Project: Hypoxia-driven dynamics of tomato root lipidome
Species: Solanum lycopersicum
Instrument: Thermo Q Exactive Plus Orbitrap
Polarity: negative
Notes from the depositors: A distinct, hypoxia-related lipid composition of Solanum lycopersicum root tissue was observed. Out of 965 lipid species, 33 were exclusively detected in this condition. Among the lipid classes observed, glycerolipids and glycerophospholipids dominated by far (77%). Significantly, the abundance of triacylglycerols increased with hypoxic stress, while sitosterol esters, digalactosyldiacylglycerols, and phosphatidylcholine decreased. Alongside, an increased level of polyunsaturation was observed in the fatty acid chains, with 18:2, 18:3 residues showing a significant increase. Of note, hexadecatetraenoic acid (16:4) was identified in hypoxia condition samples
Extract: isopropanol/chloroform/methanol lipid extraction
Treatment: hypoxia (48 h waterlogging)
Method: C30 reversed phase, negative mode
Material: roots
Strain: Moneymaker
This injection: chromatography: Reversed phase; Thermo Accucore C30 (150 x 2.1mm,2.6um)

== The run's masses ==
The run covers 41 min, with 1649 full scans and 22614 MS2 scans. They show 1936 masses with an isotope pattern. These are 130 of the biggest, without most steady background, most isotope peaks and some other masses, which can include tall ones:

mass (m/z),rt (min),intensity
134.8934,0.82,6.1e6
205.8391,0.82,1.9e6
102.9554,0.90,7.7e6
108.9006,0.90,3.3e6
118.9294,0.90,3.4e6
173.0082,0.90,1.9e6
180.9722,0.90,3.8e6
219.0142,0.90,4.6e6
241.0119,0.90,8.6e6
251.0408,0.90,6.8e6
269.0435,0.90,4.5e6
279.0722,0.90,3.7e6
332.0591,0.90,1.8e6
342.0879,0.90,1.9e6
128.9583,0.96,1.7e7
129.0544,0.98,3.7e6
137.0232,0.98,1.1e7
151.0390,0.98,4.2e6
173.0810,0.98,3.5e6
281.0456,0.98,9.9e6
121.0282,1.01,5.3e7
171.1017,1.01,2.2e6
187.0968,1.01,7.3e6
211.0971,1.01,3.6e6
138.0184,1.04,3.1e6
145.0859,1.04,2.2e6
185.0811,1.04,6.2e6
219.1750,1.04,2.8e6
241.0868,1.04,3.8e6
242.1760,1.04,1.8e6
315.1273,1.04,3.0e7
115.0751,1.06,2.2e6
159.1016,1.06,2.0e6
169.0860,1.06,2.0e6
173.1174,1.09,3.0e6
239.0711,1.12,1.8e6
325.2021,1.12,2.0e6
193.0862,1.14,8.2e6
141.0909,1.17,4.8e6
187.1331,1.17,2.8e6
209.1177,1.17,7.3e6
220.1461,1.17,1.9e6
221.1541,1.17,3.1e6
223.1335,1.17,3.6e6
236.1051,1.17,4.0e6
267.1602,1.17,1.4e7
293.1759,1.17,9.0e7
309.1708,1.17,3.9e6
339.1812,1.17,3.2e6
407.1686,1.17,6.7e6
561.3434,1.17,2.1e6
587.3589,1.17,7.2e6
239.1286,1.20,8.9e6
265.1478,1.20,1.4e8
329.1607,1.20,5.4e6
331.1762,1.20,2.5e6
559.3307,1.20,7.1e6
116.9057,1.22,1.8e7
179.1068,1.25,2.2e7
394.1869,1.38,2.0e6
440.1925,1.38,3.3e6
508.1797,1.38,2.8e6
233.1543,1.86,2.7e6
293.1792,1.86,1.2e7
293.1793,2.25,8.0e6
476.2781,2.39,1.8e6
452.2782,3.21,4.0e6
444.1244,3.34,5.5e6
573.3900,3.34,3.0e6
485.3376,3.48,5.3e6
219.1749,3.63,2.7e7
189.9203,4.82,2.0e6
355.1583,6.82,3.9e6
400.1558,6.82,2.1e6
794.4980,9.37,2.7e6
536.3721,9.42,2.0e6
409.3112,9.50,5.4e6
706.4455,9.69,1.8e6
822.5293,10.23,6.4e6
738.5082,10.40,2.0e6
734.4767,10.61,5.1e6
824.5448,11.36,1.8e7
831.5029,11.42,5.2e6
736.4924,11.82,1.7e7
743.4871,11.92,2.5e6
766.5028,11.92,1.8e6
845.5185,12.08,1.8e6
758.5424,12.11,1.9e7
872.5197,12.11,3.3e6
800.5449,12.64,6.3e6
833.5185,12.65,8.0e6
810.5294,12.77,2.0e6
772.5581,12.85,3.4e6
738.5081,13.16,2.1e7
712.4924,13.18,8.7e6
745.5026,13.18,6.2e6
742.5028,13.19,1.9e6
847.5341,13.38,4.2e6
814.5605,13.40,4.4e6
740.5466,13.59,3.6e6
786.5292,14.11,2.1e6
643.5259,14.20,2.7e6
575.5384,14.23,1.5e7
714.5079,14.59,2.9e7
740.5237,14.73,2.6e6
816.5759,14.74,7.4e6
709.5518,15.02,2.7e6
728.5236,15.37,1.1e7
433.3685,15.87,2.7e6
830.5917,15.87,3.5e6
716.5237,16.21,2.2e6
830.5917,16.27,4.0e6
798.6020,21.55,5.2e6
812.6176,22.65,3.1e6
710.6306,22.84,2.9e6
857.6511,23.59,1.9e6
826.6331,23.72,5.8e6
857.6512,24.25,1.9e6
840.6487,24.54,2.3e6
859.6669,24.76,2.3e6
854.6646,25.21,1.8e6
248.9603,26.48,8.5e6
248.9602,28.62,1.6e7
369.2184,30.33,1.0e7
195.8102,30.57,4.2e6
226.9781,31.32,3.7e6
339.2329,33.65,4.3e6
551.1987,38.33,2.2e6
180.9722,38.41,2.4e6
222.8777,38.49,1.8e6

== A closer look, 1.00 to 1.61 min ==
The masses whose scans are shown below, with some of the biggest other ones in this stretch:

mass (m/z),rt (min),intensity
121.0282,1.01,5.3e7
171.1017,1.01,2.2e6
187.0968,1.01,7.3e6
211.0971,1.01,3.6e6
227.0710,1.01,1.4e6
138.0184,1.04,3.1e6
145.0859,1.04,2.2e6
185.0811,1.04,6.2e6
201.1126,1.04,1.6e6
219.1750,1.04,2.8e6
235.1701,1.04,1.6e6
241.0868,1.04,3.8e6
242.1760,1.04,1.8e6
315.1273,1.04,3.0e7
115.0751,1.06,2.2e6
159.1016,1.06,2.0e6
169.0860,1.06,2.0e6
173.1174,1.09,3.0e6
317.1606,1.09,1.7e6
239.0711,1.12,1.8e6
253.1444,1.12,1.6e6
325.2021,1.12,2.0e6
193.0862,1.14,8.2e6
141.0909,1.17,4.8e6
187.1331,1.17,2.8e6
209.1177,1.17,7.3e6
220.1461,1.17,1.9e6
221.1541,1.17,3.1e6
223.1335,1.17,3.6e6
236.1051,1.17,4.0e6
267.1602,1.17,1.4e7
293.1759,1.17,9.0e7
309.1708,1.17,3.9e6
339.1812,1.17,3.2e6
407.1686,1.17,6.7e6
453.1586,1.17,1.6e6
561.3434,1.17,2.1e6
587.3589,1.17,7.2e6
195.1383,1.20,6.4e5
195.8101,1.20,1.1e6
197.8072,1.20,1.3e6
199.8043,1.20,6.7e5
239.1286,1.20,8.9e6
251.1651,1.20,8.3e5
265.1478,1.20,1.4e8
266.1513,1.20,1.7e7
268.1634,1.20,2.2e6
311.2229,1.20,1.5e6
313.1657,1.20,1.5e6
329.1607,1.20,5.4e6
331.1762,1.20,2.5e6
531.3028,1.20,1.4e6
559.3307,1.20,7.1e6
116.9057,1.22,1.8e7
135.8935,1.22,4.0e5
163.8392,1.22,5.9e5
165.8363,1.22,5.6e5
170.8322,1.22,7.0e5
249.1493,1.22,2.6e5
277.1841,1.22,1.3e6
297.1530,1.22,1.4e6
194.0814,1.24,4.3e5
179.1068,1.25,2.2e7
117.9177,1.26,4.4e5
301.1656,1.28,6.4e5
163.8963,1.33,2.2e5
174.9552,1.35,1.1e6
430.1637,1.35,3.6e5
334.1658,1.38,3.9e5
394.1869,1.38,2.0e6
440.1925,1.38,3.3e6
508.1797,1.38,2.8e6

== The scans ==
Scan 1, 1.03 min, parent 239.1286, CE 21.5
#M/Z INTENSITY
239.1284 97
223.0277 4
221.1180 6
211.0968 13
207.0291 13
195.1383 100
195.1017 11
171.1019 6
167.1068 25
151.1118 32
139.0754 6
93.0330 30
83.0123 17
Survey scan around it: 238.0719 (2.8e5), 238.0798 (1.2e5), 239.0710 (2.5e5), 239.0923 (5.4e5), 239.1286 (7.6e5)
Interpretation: Ion C13H19O4-, likely [M-H]- of C13H20O4; structure open. The spectrum may be mixed.
Fragment ions:
  239.1284 C13H19O4- precursor
  221.1180 C13H17O3- loss of H2O
  211.0968 C11H15O4- loss of C2H4
  195.1383 C12H19O2- loss of CO2
  195.1017 C11H15O3- loss of C2H4O
  171.1019 C9H15O3- loss of C4H4O
  167.1068 C10H15O2- loss of C3H4O2
  151.1118 C10H15O- loss of C3H4O3
  139.0754 C8H11O2- loss of C5H8O2

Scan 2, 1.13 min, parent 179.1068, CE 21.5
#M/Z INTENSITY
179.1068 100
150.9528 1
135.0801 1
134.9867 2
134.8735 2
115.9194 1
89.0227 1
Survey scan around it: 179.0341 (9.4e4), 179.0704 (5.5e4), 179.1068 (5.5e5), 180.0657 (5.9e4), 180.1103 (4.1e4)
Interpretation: Reads as inorganic or metal-containing ion. This scan alone may not settle the call.

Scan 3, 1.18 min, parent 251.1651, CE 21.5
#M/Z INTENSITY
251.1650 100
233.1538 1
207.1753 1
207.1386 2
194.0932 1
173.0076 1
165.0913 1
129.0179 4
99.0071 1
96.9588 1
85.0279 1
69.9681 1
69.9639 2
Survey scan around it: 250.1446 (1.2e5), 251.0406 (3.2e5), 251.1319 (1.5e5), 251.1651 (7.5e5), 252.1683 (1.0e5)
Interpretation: The ion is C15H23O3-.

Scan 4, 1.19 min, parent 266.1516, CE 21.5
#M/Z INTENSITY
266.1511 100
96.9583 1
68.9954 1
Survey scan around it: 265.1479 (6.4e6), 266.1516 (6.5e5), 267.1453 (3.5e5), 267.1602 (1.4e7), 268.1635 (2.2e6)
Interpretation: Tentative composition C12H25O4S-. The selected precursor is its M+1 isotope peak.

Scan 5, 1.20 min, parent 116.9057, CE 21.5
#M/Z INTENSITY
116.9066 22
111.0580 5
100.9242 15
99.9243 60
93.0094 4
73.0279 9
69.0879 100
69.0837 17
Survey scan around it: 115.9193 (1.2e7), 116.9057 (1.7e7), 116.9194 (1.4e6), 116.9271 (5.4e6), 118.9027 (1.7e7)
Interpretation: Reads as inorganic or metal-containing ion. This scan alone may not settle the call.

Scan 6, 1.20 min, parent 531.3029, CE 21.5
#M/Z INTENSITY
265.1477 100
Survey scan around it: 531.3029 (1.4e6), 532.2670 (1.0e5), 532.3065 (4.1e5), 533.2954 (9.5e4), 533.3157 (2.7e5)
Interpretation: Tentative composition C24H51O8S2-. Another ion of the same compound would help confirm this.
Fragment ions:
  265.1477 C12H25O4S-

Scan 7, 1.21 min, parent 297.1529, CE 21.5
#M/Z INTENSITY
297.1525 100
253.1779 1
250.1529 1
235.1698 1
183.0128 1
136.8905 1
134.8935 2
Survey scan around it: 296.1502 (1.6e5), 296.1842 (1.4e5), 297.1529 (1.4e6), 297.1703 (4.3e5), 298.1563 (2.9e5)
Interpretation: Tentative composition C16H25O3S-.

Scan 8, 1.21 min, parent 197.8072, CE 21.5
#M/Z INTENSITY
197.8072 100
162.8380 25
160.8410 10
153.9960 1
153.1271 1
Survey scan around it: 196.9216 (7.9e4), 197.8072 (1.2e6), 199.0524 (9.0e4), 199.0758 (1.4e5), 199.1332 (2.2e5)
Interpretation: Reads as inorganic or metal-containing ion. This scan alone may not settle the call.

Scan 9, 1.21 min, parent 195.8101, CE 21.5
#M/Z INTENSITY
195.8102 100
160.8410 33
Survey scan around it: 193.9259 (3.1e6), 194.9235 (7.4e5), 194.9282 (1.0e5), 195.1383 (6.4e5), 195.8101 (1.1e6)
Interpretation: Reads as inorganic or metal-containing ion.

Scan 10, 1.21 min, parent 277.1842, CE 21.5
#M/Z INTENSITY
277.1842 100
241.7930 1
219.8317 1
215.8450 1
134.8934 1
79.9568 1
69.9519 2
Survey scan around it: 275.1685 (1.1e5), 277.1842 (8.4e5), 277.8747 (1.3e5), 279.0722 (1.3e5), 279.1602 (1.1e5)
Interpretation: Tentative composition C14H29O3S-. This scan alone may not settle the call.

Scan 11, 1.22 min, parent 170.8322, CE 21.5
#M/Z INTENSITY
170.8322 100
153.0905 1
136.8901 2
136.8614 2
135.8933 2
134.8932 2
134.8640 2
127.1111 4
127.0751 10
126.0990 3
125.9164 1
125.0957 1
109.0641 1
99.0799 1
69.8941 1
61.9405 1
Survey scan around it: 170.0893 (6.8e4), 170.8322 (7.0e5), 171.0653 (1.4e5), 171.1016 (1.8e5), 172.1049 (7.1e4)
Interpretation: Reads as inorganic or metal-containing ion. This scan alone may not settle the call.

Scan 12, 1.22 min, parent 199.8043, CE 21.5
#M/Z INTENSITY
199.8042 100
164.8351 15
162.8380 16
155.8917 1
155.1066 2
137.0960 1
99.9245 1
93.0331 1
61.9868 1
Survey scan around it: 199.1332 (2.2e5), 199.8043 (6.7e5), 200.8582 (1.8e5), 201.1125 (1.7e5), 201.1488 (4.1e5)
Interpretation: Reads as inorganic or metal-containing ion. This scan alone may not settle the call.

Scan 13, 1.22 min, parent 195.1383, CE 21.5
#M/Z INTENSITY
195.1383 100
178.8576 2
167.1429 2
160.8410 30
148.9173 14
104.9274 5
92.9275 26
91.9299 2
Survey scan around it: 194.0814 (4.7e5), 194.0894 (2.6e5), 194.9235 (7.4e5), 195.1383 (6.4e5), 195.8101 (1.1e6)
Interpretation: Reads as inorganic or metal-containing ion. The spectrum may be mixed.

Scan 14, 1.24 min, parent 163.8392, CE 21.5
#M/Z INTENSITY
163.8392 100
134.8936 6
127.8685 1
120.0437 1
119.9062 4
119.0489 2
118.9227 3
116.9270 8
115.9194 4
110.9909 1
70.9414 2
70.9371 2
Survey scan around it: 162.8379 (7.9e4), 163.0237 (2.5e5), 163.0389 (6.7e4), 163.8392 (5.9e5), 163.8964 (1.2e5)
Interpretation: Reads as inorganic or metal-containing ion.

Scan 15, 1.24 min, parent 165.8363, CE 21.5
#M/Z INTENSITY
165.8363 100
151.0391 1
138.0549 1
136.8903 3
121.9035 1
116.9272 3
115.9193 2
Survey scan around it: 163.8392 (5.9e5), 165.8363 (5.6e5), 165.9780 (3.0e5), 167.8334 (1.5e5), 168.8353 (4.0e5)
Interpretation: Reads as inorganic or metal-containing ion.

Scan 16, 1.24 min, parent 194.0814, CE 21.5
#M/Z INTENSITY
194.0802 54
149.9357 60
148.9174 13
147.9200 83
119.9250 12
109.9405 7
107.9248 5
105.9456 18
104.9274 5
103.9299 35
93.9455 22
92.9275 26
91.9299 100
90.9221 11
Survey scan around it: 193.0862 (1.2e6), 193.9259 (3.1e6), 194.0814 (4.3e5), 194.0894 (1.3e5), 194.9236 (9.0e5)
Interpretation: Reads as inorganic or metal-containing ion. The spectrum may be mixed.

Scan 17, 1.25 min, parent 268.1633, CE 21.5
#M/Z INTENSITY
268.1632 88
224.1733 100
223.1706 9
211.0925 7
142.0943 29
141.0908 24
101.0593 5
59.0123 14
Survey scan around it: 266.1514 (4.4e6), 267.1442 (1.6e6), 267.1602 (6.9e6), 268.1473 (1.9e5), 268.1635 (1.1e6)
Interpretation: Tentative composition C15H23O4-. The selected precursor is its M+1 isotope peak.

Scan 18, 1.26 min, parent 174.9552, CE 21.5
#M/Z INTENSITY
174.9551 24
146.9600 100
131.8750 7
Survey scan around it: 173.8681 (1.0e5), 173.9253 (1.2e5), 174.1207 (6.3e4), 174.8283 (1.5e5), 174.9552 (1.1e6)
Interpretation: Reads as inorganic or metal-containing ion.

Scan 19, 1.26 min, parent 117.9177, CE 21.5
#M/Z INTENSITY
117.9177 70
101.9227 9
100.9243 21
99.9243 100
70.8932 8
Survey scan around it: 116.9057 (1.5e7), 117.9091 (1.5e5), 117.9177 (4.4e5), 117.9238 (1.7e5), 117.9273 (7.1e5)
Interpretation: Reads as inorganic or metal-containing ion. This scan alone may not settle the call. The spectrum may be mixed.

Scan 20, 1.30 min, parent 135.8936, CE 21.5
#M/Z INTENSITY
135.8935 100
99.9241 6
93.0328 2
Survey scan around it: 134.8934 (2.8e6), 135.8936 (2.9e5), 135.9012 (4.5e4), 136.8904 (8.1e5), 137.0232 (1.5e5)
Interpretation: Reads as inorganic or metal-containing ion. This scan alone may not settle the call.

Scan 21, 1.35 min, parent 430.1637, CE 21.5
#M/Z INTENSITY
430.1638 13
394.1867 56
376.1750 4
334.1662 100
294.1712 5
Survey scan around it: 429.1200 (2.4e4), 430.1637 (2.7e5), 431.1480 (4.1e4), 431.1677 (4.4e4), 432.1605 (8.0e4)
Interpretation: Tentative composition C20H29ClNO7-. Another ion of the same compound would help confirm this.
Fragment ions:
  430.1638 C20H29ClNO7- precursor
  394.1867 C20H28NO7- loss of HCl
  334.1662 C18H24NO5- loss of C2H5ClO2
  294.1712 C16H24NO4- loss of C4H5ClO3

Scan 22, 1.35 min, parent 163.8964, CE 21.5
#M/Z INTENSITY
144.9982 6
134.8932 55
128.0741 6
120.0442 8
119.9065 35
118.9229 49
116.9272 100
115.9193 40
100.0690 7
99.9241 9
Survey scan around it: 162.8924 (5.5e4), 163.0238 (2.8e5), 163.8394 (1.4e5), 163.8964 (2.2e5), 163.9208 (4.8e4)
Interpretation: Reads as inorganic or metal-containing ion.

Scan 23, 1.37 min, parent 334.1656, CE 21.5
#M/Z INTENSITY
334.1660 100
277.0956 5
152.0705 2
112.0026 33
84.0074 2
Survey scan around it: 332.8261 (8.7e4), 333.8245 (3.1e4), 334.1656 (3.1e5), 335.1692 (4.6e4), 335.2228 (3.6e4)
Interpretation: Tentative composition C18H24NO5-.

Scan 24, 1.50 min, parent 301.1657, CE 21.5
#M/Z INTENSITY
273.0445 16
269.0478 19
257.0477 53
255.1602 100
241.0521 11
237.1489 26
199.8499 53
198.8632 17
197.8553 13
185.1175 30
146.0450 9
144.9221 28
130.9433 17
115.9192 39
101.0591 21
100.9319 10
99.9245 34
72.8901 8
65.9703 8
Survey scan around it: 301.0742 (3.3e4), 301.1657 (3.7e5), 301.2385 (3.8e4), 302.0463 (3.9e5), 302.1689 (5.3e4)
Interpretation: The ion is C15H25O6-.

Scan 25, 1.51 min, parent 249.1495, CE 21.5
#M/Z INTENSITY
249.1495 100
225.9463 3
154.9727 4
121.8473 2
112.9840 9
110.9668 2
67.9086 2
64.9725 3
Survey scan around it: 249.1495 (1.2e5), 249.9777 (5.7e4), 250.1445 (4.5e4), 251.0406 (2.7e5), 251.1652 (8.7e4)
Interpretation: Tentative composition C15H21O3-. This scan alone may not settle the call.

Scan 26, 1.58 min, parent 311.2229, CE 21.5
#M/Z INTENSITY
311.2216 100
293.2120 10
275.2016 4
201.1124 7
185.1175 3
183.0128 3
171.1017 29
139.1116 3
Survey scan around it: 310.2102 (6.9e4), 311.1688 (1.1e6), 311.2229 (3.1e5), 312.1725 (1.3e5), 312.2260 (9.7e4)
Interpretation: Ion C18H31O4-, likely [M-H]- of C18H32O4; structure open. The spectrum may be mixed.
Chance of each structure for C18H32O4 [M-H]-:
  CCCCCC1OC1CC1OC1CCCCCCCC(=O)O: 0.18
  other: 0.82
Fragment ions:
  311.2216 C18H31O4- precursor
  293.2120 C18H29O3- loss of H2O
  275.2016 C18H27O2- loss of 2 H2O
  201.1124 C10H17O4- loss of C8H14
  185.1175 C10H17O3- loss of C8H14O
  171.1017 C9H15O3- loss of C9H16O

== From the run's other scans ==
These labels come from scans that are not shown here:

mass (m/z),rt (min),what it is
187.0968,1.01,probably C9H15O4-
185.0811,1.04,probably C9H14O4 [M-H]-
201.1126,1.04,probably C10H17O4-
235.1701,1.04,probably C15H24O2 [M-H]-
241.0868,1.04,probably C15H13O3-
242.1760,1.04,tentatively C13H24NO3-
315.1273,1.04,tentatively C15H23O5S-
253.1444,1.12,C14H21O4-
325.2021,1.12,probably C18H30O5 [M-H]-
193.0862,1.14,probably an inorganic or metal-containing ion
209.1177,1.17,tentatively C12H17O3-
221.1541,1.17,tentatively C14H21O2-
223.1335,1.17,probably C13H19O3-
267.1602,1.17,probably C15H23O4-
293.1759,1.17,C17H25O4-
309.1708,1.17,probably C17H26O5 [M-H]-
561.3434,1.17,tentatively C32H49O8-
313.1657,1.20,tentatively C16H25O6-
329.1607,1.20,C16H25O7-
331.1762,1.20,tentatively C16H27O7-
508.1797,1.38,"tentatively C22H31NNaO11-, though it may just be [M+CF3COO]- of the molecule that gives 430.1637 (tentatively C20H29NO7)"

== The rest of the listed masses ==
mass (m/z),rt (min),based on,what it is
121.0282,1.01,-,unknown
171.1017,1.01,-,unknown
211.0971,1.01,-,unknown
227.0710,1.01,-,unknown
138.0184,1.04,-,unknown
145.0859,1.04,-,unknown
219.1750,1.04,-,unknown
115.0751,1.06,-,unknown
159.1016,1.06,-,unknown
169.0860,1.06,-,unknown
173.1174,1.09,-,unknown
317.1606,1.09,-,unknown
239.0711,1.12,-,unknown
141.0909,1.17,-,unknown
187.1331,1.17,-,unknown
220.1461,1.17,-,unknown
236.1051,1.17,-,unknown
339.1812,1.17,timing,probably [M+HCOO]- of the molecule that gives 293.1759 (C17H26O4)
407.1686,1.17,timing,probably [M+CF3COO]- of the molecule that gives 293.1759 (C17H26O4)
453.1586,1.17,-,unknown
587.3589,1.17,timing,probably [2M-H]- of the molecule that gives 293.1759 (C17H26O4)
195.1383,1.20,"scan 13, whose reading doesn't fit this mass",unknown
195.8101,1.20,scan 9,probably an inorganic or metal-containing ion
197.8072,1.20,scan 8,probably an inorganic or metal-containing ion
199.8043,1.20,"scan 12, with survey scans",probably an isotope peak of 197.8072
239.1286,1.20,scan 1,probably C13H20O4 [M-H]- (the spectrum may be mixed)
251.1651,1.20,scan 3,probably C15H23O3-
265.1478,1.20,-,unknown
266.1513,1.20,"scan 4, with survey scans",probably an isotope peak of 265.1478
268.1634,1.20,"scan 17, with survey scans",probably an isotope peak of 267.1602
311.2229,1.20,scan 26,probably C18H32O4 [M-H]- (the spectrum may be mixed)
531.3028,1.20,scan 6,tentatively C24H51O8S2-
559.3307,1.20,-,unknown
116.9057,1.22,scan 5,probably an inorganic or metal-containing ion
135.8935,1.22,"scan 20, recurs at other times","probably an inorganic or metal-containing ion (perhaps background, or a peak's tail)"
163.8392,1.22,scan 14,probably an inorganic or metal-containing ion
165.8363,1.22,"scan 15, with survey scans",probably an isotope peak of 163.8392
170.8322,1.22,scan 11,probably an inorganic or metal-containing ion
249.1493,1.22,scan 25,tentatively C15H21O3-
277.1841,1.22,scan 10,tentatively C14H29O3S-
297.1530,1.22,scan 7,tentatively C16H25O3S-
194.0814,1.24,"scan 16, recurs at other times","probably an inorganic or metal-containing ion (perhaps background, or a peak's tail)"
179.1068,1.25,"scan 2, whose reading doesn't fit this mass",unknown
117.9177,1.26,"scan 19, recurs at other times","probably an inorganic or metal-containing ion (perhaps background, or a peak's tail)"
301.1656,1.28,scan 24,probably C15H25O6-
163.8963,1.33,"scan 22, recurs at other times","probably an inorganic or metal-containing ion (perhaps background, or a peak's tail)"
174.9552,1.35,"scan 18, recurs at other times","probably an inorganic or metal-containing ion (perhaps background, or a peak's tail)"
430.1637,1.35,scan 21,"tentatively C20H29ClNO7-, which with 394.1869 and 440.1925 fits [M+Cl]- of C20H29NO7"
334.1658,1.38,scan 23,tentatively C18H24NO5-
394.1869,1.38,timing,probably [M-H]- of the molecule that gives 430.1637 (tentatively C20H29NO7)
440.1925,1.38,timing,probably [M+HCOO]- of the molecule that gives 430.1637 (tentatively C20H29NO7)

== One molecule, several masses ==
- At 1.17 min, 4 masses probably come from one molecule, C17H26O4: 293.1759 [M-H]-, 339.1812 [M+HCOO]-, 407.1686 [M+CF3COO]- and 587.3589 [2M-H]-.
- At 1.35 min, 3 masses probably come from one molecule, C20H29NO7: 430.1637 [M+Cl]-, 394.1869 [M-H]- and 440.1925 [M+HCOO]-.